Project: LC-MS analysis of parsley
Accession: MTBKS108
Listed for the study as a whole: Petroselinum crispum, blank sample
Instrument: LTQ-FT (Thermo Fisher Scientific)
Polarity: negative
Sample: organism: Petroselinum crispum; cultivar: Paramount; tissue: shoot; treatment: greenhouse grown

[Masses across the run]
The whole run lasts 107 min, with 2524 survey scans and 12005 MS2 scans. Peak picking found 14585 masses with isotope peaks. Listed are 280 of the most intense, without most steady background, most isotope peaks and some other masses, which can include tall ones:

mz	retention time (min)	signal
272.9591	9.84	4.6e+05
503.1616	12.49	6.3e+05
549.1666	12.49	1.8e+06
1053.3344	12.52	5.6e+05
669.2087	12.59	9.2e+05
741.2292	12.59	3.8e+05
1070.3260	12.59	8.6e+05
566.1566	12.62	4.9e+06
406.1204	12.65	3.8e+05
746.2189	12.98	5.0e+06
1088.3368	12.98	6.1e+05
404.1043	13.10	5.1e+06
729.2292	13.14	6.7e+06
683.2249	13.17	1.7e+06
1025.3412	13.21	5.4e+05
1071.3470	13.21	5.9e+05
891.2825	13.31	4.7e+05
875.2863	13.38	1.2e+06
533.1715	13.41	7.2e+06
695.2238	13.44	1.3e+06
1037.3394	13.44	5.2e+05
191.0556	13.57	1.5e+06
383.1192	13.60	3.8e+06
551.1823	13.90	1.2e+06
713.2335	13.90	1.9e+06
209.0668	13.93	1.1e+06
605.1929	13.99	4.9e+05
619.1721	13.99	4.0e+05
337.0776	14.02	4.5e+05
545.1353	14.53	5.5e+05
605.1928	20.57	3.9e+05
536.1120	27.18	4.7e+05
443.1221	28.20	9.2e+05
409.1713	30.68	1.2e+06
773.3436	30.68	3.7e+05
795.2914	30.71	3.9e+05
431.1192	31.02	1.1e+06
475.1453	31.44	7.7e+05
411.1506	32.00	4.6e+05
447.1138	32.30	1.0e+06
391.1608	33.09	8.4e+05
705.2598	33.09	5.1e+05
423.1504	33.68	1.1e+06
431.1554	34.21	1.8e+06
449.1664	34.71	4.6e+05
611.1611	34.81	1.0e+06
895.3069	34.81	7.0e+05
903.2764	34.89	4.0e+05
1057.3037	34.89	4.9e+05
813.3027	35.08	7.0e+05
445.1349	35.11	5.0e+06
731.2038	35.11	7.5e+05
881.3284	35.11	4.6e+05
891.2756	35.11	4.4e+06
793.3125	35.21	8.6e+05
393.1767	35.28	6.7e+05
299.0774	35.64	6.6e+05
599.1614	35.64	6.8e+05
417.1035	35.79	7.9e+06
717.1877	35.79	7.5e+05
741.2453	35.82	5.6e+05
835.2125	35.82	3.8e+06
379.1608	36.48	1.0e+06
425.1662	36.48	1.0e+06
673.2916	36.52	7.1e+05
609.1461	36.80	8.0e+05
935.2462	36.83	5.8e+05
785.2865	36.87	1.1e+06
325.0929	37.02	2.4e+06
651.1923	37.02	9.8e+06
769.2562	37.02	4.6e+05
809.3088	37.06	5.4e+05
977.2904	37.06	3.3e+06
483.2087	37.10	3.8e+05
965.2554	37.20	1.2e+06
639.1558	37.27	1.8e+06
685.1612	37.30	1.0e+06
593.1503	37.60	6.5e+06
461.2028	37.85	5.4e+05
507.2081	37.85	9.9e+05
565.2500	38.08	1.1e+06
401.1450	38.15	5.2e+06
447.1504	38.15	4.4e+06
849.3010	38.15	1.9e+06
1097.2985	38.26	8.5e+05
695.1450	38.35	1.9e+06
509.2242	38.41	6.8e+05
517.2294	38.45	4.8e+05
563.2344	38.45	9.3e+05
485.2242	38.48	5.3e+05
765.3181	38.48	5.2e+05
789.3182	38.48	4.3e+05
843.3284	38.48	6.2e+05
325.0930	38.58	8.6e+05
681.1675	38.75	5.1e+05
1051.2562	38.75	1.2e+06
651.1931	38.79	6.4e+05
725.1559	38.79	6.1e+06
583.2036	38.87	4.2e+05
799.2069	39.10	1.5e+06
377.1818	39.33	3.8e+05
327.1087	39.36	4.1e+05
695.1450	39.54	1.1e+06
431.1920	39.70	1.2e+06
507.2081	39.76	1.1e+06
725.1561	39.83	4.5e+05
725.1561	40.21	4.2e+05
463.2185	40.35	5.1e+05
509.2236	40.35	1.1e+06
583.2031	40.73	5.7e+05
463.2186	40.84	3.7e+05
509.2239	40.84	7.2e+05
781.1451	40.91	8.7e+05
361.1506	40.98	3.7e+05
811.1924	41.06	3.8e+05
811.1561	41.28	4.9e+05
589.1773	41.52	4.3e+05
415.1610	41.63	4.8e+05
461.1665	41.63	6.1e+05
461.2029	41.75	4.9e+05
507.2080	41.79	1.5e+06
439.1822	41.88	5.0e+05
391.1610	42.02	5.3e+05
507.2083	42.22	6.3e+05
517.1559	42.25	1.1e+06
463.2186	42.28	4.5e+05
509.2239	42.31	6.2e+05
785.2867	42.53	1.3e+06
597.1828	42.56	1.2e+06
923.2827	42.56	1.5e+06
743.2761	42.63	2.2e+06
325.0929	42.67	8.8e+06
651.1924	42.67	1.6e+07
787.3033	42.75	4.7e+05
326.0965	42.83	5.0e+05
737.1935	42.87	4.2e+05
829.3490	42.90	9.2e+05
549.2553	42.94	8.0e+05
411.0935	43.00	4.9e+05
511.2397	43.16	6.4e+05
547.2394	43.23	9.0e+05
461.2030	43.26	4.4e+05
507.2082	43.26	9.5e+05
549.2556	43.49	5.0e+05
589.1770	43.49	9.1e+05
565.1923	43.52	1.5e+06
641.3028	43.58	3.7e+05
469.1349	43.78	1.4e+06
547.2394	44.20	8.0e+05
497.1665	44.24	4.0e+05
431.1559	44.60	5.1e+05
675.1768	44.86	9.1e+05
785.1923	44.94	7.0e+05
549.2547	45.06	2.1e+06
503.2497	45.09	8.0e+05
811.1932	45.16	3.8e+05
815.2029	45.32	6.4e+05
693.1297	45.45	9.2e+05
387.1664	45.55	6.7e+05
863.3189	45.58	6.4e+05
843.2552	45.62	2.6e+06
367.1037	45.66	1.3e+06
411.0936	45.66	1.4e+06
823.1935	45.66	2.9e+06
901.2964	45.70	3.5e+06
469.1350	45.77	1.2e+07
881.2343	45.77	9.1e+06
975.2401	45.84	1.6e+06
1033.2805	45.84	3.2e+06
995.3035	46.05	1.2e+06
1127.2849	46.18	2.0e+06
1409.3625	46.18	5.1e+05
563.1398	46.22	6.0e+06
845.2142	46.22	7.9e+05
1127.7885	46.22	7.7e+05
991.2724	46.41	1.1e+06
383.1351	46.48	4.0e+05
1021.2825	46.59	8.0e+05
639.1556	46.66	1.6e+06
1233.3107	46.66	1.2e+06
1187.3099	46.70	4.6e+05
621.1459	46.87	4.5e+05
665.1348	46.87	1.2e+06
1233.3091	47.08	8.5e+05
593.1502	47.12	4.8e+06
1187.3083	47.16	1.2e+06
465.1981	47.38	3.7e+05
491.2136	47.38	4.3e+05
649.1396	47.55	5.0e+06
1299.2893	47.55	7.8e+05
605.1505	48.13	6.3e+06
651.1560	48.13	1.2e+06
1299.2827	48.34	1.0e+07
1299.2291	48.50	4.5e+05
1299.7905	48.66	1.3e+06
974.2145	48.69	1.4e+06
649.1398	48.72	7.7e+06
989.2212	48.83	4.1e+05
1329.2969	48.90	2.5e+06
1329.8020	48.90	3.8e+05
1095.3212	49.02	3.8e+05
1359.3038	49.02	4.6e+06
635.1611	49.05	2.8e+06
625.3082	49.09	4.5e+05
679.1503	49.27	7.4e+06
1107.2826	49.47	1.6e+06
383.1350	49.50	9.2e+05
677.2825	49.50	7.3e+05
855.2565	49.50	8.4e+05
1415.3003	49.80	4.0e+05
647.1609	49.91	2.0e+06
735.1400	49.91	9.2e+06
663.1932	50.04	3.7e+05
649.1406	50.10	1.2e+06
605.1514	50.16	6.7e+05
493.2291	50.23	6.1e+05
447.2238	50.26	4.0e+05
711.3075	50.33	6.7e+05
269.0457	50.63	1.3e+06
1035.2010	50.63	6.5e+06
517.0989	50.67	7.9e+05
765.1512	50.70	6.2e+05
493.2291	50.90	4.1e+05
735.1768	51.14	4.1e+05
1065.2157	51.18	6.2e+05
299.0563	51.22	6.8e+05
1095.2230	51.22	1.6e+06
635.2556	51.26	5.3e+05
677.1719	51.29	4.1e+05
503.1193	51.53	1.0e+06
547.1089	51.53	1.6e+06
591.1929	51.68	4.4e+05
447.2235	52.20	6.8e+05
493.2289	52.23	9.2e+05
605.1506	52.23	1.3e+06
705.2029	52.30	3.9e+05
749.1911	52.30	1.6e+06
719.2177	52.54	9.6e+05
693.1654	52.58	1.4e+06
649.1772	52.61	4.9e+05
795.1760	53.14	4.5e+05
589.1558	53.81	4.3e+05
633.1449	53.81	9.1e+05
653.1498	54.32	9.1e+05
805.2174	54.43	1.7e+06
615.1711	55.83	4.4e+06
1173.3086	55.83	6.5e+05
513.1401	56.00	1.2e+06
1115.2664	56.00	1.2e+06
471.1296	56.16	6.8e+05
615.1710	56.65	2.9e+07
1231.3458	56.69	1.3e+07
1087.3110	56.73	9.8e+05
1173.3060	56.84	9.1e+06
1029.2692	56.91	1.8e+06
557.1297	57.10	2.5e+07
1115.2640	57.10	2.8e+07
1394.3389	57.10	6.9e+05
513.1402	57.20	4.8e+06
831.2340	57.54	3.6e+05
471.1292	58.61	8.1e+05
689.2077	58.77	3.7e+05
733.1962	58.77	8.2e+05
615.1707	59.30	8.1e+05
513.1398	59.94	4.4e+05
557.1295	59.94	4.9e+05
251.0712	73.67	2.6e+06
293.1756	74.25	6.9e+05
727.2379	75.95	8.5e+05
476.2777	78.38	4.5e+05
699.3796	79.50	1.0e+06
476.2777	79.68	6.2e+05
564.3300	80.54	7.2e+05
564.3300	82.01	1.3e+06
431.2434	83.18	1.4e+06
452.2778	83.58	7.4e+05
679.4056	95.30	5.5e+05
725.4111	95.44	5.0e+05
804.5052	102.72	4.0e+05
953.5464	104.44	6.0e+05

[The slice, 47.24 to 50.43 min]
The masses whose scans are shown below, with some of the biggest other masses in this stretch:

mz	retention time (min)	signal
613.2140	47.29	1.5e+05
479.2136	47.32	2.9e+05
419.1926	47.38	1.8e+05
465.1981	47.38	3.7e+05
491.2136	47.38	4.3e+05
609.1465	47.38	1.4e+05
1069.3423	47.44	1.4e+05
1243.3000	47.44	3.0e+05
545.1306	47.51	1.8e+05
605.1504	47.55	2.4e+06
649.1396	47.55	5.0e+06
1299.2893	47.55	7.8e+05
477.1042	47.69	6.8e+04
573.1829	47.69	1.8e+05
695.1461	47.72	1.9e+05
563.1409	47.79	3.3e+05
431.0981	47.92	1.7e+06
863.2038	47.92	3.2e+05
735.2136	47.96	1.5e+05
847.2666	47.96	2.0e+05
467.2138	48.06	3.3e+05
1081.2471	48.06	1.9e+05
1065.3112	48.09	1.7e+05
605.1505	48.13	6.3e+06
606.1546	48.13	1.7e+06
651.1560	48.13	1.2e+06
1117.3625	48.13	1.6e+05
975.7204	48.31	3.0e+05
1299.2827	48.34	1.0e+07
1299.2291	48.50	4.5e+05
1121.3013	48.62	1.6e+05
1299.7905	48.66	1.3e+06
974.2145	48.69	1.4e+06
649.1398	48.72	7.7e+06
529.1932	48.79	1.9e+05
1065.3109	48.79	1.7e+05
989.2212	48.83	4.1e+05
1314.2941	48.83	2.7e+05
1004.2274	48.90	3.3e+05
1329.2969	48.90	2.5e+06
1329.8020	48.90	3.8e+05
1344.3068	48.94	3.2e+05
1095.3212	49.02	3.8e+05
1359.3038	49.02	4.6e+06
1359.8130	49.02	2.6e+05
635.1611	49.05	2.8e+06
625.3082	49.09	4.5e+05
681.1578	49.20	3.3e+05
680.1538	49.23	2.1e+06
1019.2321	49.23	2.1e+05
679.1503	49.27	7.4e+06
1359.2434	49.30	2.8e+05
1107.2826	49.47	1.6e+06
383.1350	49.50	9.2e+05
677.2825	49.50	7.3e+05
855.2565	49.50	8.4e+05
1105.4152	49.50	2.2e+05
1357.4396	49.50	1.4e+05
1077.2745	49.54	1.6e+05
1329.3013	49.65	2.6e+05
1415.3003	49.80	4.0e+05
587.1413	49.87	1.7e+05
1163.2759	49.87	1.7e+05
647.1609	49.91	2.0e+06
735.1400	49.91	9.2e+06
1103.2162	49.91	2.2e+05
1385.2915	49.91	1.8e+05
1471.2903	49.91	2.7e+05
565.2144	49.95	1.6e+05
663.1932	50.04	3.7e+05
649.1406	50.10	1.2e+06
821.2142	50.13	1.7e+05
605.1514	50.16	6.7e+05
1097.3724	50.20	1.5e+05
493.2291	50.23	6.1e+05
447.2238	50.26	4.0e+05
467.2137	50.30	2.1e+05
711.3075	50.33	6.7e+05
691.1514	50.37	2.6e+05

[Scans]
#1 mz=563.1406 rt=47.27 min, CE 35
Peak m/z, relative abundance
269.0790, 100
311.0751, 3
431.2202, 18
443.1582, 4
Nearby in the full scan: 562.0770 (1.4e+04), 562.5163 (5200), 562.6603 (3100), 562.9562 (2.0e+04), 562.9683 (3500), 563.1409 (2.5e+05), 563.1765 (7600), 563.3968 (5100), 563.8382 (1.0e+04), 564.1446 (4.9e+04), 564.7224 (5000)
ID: The ion is C26H27O14-. This scan alone may not settle the call. Some main peaks are unassigned, so the spectrum may be mixed.

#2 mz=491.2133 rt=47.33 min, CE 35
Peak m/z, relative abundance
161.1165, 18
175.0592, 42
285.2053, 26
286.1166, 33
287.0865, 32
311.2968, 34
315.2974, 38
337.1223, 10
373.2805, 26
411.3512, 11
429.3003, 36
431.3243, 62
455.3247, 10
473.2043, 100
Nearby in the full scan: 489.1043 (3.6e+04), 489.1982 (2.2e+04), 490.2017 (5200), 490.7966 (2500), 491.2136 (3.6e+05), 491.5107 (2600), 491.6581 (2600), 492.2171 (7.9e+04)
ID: Best ion formula, uncertain: C22H35O12-. This scan alone may not settle the call. Some main peaks are unassigned, so the spectrum may be mixed.

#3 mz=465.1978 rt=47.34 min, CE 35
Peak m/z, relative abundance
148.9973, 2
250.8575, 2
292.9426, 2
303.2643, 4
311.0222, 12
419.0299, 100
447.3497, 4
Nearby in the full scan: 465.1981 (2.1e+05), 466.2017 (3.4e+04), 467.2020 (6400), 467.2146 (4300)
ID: Best ion formula, uncertain: C20H33O12-. This scan alone may not settle the call. Some main peaks are unassigned, so the spectrum may be mixed.

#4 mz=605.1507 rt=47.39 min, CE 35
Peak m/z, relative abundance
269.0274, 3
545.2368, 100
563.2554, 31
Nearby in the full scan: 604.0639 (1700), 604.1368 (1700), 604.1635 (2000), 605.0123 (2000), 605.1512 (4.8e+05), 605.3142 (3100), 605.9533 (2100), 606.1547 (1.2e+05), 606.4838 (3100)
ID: Best ion formula, uncertain: C28H29O15-. This scan alone may not settle the call. Some main peaks are unassigned, so the spectrum may be mixed.

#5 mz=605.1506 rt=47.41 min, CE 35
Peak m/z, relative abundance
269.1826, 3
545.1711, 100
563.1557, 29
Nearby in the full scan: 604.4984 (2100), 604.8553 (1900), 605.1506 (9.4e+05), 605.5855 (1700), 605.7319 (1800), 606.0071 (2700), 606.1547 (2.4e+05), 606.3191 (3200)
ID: Best ion formula, uncertain: C28H29O15-. This scan alone may not settle the call.

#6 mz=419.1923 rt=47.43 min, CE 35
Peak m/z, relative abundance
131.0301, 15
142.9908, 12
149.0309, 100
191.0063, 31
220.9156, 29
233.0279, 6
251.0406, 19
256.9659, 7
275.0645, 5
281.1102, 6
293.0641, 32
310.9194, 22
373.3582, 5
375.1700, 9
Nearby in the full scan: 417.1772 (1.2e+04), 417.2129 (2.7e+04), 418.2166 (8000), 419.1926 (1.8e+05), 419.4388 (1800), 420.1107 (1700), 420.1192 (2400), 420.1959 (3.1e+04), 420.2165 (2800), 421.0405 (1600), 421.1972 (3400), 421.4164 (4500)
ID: Best ion formula, uncertain: C19H31O10-. Another ion of the same compound would help confirm this.

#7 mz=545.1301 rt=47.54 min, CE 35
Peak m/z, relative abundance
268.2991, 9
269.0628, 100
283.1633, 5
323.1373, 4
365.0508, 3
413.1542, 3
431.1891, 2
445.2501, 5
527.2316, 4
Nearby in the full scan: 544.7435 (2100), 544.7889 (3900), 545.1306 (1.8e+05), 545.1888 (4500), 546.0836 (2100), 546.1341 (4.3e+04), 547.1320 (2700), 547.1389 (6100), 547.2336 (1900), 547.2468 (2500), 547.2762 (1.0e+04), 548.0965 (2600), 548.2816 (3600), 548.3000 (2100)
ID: Best ion formula, uncertain: C26H25O13-. Another ion of the same compound would help confirm this.

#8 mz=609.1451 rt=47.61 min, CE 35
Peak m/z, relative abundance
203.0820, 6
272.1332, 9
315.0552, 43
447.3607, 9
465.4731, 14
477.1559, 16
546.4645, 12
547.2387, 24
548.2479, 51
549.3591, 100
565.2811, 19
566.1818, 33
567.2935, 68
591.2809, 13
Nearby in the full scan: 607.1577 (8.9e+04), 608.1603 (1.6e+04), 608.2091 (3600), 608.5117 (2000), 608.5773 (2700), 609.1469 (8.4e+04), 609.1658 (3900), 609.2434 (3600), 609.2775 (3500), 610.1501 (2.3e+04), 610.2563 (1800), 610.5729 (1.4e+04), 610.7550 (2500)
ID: Best ion formula, uncertain: C27H29O16-. Some main peaks are unassigned, so the spectrum may be mixed.

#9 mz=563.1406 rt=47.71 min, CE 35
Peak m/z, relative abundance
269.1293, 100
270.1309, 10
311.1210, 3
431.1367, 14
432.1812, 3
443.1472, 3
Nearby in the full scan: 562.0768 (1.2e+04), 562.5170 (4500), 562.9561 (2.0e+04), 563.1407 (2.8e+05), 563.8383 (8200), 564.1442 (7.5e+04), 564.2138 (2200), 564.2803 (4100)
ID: Best ion formula, uncertain: C26H27O14-. Another ion of the same compound would help confirm this. Some main peaks are unassigned, so the spectrum may be mixed.

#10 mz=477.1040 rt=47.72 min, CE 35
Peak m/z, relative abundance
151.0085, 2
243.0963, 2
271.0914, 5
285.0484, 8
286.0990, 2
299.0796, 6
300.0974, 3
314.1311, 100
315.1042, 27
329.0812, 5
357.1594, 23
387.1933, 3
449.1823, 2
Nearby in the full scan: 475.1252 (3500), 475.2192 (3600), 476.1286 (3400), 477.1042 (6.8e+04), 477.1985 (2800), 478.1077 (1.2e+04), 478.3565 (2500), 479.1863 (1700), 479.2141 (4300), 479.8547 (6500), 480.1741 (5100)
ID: Best ion formula, uncertain: C22H21O12-. This scan alone may not settle the call. Some main peaks are unassigned, so the spectrum may be mixed.

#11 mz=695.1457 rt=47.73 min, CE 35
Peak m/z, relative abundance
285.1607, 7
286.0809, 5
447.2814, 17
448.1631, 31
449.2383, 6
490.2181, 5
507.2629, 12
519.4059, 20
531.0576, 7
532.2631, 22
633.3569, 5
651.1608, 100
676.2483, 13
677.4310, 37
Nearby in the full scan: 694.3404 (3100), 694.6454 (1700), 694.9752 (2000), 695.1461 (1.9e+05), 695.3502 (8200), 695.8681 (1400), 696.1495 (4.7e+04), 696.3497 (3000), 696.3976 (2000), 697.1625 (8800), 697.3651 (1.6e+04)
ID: Best ion formula, uncertain: C30H31O19-.

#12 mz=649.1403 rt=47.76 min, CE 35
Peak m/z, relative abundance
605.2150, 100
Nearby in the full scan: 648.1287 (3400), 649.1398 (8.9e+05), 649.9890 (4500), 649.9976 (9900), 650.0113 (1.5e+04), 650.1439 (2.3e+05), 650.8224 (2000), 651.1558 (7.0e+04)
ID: Best ion formula, uncertain: C29H29O17-. Another ion of the same compound would help confirm this. Some main peaks are unassigned, so the spectrum may be mixed.

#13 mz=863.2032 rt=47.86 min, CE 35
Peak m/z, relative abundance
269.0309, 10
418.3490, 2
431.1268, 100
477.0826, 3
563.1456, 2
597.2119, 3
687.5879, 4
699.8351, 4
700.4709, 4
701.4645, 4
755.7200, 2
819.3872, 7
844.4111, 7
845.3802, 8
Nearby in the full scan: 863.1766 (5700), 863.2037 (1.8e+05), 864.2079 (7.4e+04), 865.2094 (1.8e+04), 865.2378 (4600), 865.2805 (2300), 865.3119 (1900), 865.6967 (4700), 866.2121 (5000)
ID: Best ion formula, uncertain: C42H39O20-.

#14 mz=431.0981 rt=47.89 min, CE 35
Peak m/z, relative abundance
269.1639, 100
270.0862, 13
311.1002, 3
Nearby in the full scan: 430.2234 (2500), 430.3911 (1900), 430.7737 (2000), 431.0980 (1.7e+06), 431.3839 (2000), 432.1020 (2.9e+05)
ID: The ion is C21H19O10-. This scan alone may not settle the call. Some main peaks are unassigned, so the spectrum may be mixed.

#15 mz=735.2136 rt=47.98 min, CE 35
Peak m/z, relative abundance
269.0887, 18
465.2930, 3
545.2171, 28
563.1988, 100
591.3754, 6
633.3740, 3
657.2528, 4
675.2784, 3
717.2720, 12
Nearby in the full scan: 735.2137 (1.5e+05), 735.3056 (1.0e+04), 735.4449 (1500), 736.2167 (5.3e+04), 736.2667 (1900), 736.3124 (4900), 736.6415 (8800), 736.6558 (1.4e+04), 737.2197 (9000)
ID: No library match. Tentative formulas, best first: C34H39O18-, score 0.88. Top candidate: [M-H]- of C34H40O18. If C34H39O18-: assigned ions: 545.2171 C32H33O8-, 269.0887 C9H17O9-.

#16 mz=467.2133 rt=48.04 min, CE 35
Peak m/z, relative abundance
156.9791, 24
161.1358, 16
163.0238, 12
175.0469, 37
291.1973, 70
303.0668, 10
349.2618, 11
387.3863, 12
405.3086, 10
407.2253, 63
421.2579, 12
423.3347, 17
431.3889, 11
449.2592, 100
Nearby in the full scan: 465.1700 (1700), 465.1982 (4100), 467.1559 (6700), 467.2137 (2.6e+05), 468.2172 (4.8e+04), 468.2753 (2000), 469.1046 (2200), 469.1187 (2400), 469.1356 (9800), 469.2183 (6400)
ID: Best ion formula, uncertain: C20H35O12-. This scan alone may not settle the call.

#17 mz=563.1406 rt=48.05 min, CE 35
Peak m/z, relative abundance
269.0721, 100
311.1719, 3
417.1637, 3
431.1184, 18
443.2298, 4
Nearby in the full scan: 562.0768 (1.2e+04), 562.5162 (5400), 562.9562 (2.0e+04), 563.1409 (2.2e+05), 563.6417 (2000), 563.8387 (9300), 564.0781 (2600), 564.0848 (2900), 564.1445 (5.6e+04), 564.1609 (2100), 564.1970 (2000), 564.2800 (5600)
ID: The ion is C26H27O14-. This scan alone may not settle the call. Some main peaks are unassigned, so the spectrum may be mixed.

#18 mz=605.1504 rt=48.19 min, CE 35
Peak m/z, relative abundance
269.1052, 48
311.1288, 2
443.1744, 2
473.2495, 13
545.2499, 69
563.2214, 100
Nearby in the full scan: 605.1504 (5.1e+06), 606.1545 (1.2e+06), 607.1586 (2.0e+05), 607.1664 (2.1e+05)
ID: Best ion formula, uncertain: C28H29O15-. This scan alone may not settle the call. Some main peaks are unassigned, so the spectrum may be mixed.

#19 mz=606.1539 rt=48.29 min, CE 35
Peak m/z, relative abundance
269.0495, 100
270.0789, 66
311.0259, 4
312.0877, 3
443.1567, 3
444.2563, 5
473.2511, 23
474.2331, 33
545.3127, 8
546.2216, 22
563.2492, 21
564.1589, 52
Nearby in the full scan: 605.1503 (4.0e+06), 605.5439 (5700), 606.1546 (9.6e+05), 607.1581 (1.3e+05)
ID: Best ion formula, uncertain: C28H29O15-. What was isolated is the M+1 isotope of that ion.

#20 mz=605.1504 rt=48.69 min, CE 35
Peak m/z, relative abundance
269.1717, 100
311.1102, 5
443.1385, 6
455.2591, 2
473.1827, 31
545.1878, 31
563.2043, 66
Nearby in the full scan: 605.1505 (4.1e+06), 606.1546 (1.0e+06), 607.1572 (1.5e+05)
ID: Best ion formula, uncertain: C28H29O15-. This scan alone may not settle the call. Some main peaks are unassigned, so the spectrum may be mixed.

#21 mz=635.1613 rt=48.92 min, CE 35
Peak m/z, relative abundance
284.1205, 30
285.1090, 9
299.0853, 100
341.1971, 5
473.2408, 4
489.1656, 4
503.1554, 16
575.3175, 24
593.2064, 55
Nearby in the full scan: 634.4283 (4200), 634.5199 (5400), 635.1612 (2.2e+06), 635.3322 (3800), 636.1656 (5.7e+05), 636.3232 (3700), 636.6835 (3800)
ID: Best ion formula, uncertain: C29H31O16-.
Peak formulas, by exact mass: m/z 284.1205 C21H16O-•; m/z 503.1554 C25H27O11-

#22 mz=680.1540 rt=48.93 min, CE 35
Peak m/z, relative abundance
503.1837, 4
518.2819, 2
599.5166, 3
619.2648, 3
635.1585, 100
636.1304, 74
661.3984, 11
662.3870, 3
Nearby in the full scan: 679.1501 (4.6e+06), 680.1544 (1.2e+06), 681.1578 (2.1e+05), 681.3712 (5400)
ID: Best ion formula, uncertain: C30H31O18-. What was isolated is the M+1 isotope of that ion.

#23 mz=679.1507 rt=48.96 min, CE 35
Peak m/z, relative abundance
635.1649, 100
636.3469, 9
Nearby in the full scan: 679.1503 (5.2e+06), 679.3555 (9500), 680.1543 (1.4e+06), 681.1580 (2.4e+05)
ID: The ion is C30H31O18-.

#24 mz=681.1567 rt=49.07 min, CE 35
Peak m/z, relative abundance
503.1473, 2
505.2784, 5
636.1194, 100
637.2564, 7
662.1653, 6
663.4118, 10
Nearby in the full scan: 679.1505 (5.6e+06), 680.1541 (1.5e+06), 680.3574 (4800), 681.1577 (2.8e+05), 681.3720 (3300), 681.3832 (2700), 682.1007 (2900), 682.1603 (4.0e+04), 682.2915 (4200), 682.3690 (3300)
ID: Best ion formula, uncertain: C30H31O18-. What was isolated is the M+2 isotope of that ion.

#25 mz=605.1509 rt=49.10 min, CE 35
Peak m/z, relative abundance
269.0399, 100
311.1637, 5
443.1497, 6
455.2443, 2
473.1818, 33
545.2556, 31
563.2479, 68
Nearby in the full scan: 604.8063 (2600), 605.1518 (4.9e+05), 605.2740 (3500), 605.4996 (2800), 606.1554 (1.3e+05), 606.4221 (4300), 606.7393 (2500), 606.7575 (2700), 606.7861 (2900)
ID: Best ion formula, uncertain: C28H29O15-. This scan alone may not settle the call.
Peak formulas, by exact mass: m/z 473.1818 C25H29O9-

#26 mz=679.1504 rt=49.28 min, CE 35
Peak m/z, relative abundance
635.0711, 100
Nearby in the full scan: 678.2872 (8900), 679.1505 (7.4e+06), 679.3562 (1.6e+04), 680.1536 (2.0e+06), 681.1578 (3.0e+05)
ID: Best ion formula, uncertain: C30H31O18-. This scan alone may not settle the call. Some main peaks are unassigned, so the spectrum may be mixed.

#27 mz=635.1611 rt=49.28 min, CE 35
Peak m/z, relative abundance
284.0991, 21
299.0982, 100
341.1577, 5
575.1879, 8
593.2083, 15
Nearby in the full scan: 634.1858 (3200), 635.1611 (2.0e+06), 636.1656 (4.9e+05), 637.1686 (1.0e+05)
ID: Best ion formula, uncertain: C29H31O16-. This scan alone may not settle the call.
Peak formulas, by exact mass: m/z 299.0982 C10H19O10-

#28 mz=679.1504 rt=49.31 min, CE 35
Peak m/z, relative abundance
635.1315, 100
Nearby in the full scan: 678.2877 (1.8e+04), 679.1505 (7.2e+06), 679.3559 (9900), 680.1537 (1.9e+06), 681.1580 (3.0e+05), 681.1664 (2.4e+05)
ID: Best ion formula, uncertain: C30H31O18-. This scan alone may not settle the call.

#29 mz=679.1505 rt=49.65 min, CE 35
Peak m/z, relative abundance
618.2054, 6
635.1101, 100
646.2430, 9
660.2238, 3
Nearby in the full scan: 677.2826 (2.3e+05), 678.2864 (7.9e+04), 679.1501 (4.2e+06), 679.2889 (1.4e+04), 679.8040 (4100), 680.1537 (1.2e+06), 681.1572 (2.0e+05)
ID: Best ion formula, uncertain: C30H31O18-. This scan alone may not settle the call. Some main peaks are unassigned, so the spectrum may be mixed.

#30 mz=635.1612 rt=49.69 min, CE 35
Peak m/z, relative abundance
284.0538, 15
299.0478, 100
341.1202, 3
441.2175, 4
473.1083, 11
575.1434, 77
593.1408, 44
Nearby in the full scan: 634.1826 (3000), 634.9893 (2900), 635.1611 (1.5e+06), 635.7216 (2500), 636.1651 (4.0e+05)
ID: Best ion formula, uncertain: C29H31O16-. This scan alone may not settle the call.

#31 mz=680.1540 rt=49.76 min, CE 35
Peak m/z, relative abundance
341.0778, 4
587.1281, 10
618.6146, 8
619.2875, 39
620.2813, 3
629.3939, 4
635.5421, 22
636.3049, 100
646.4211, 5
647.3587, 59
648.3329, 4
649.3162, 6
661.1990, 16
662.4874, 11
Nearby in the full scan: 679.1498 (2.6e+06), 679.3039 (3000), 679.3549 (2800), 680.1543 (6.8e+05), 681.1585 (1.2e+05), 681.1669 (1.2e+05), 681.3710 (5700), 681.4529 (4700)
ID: Best ion formula, uncertain: C30H31O18-. What was isolated is the M+1 isotope of that ion.

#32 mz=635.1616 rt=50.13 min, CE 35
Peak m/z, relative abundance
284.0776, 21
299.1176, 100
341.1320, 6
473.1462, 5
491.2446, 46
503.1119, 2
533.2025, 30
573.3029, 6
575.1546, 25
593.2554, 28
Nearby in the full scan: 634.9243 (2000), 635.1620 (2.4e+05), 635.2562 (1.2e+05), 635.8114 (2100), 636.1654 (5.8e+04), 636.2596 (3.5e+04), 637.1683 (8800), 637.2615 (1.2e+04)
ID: Best ion formula, uncertain: C29H31O16-. This scan alone may not settle the call. Some main peaks are unassigned, so the spectrum may be mixed.

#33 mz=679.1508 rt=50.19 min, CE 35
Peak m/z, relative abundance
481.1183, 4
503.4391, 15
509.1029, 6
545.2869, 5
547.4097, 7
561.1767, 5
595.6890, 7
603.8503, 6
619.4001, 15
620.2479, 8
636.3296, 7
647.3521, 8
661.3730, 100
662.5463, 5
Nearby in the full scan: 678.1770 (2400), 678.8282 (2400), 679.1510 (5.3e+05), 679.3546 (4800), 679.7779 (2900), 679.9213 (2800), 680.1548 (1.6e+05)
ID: Best ion formula, uncertain: C30H31O18-. Some main peaks are unassigned, so the spectrum may be mixed.

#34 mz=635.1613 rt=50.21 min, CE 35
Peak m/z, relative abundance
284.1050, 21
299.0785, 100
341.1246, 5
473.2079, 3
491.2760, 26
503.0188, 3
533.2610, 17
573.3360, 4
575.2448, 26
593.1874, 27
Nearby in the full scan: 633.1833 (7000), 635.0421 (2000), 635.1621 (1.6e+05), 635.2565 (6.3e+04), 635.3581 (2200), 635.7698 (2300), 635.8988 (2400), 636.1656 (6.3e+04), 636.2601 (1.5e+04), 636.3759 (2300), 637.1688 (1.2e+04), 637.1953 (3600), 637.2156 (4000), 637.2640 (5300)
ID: Best ion formula, uncertain: C29H31O16-.
Chance of each structure: Monoxerutin, CC1OC(OCC2OC(Oc3c(-c4ccc(O)c(O)c4)oc4cc(OCCO)cc(O)c4c3=O)C(O)C(O)C2O)C(O)C(O)C1O as [M-H-H2O]-, p=0.25; CC(=O)Oc1cc(OC2OC(CO)C(OC3OC(CO)C(O)C(O)C3O)C(O)C2O)cc2oc(-c3ccc(O)cc3)cc(=O)c12 as [M-H]-, p=0.03; none of these, p=0.72
Peak formulas, by exact mass: m/z 284.1050 C17H16O4-•; m/z 299.0785 C13H15O8-; m/z 341.1246 C16H21O8-

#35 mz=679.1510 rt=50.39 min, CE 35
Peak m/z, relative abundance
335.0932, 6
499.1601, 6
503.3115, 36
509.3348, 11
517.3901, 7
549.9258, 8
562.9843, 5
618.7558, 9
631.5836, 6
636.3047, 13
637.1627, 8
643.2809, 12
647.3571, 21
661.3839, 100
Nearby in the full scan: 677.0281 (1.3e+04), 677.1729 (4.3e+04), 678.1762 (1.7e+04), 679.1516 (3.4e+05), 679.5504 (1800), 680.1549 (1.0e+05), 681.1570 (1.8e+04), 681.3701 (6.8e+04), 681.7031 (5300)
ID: Best ion formula, uncertain: C30H31O18-. Some main peaks are unassigned, so the spectrum may be mixed.

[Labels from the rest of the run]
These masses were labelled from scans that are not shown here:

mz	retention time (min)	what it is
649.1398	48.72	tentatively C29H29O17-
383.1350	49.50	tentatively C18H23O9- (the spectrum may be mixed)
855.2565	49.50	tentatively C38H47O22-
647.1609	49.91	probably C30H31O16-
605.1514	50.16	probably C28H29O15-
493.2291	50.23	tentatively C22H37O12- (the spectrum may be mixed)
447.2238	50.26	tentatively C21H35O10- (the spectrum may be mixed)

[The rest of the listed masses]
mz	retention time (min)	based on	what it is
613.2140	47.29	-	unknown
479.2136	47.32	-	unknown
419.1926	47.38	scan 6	tentatively C19H31O10-
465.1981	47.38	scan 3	tentatively C20H33O12- (the spectrum may be mixed)
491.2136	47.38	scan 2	tentatively C22H35O12- (the spectrum may be mixed)
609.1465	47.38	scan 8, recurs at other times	tentatively C27H29O16- (the spectrum may be mixed) (perhaps background, or a peak's tail)
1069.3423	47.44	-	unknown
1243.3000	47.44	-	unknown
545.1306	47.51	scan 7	tentatively C26H25O13-
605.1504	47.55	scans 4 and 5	tentatively C28H29O15- (the spectrum may be mixed)
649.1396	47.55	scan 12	tentatively C29H29O17- (the spectrum may be mixed)
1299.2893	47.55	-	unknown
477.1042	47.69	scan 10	tentatively C22H21O12- (the spectrum may be mixed)
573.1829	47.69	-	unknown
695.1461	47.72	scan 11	tentatively C30H31O19-
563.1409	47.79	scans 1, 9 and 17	probably C26H27O14- (the spectrum may be mixed)
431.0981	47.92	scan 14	probably C21H19O10- (the spectrum may be mixed)
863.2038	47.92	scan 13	tentatively C42H39O20-
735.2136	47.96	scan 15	unknown
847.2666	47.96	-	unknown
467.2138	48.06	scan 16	tentatively C20H35O12-
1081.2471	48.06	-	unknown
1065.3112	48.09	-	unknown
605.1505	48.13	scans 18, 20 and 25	tentatively C28H29O15- (the spectrum may be mixed)
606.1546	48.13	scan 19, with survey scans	probably an isotope peak of 605.1505
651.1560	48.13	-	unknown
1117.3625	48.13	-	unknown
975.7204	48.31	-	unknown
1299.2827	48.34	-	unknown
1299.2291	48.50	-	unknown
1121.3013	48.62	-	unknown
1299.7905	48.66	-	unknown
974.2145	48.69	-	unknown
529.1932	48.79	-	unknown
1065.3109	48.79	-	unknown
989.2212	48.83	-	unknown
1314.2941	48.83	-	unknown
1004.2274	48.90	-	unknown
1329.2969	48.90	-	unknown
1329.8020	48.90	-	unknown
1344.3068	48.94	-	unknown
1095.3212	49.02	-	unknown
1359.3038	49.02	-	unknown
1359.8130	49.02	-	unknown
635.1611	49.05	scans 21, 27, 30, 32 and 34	tentatively C29H31O16-
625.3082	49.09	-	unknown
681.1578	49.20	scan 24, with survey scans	probably an isotope peak of 679.1503
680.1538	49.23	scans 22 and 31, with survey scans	probably an isotope peak of 679.1503
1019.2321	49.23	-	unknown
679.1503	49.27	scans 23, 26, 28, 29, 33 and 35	probably C30H31O18-
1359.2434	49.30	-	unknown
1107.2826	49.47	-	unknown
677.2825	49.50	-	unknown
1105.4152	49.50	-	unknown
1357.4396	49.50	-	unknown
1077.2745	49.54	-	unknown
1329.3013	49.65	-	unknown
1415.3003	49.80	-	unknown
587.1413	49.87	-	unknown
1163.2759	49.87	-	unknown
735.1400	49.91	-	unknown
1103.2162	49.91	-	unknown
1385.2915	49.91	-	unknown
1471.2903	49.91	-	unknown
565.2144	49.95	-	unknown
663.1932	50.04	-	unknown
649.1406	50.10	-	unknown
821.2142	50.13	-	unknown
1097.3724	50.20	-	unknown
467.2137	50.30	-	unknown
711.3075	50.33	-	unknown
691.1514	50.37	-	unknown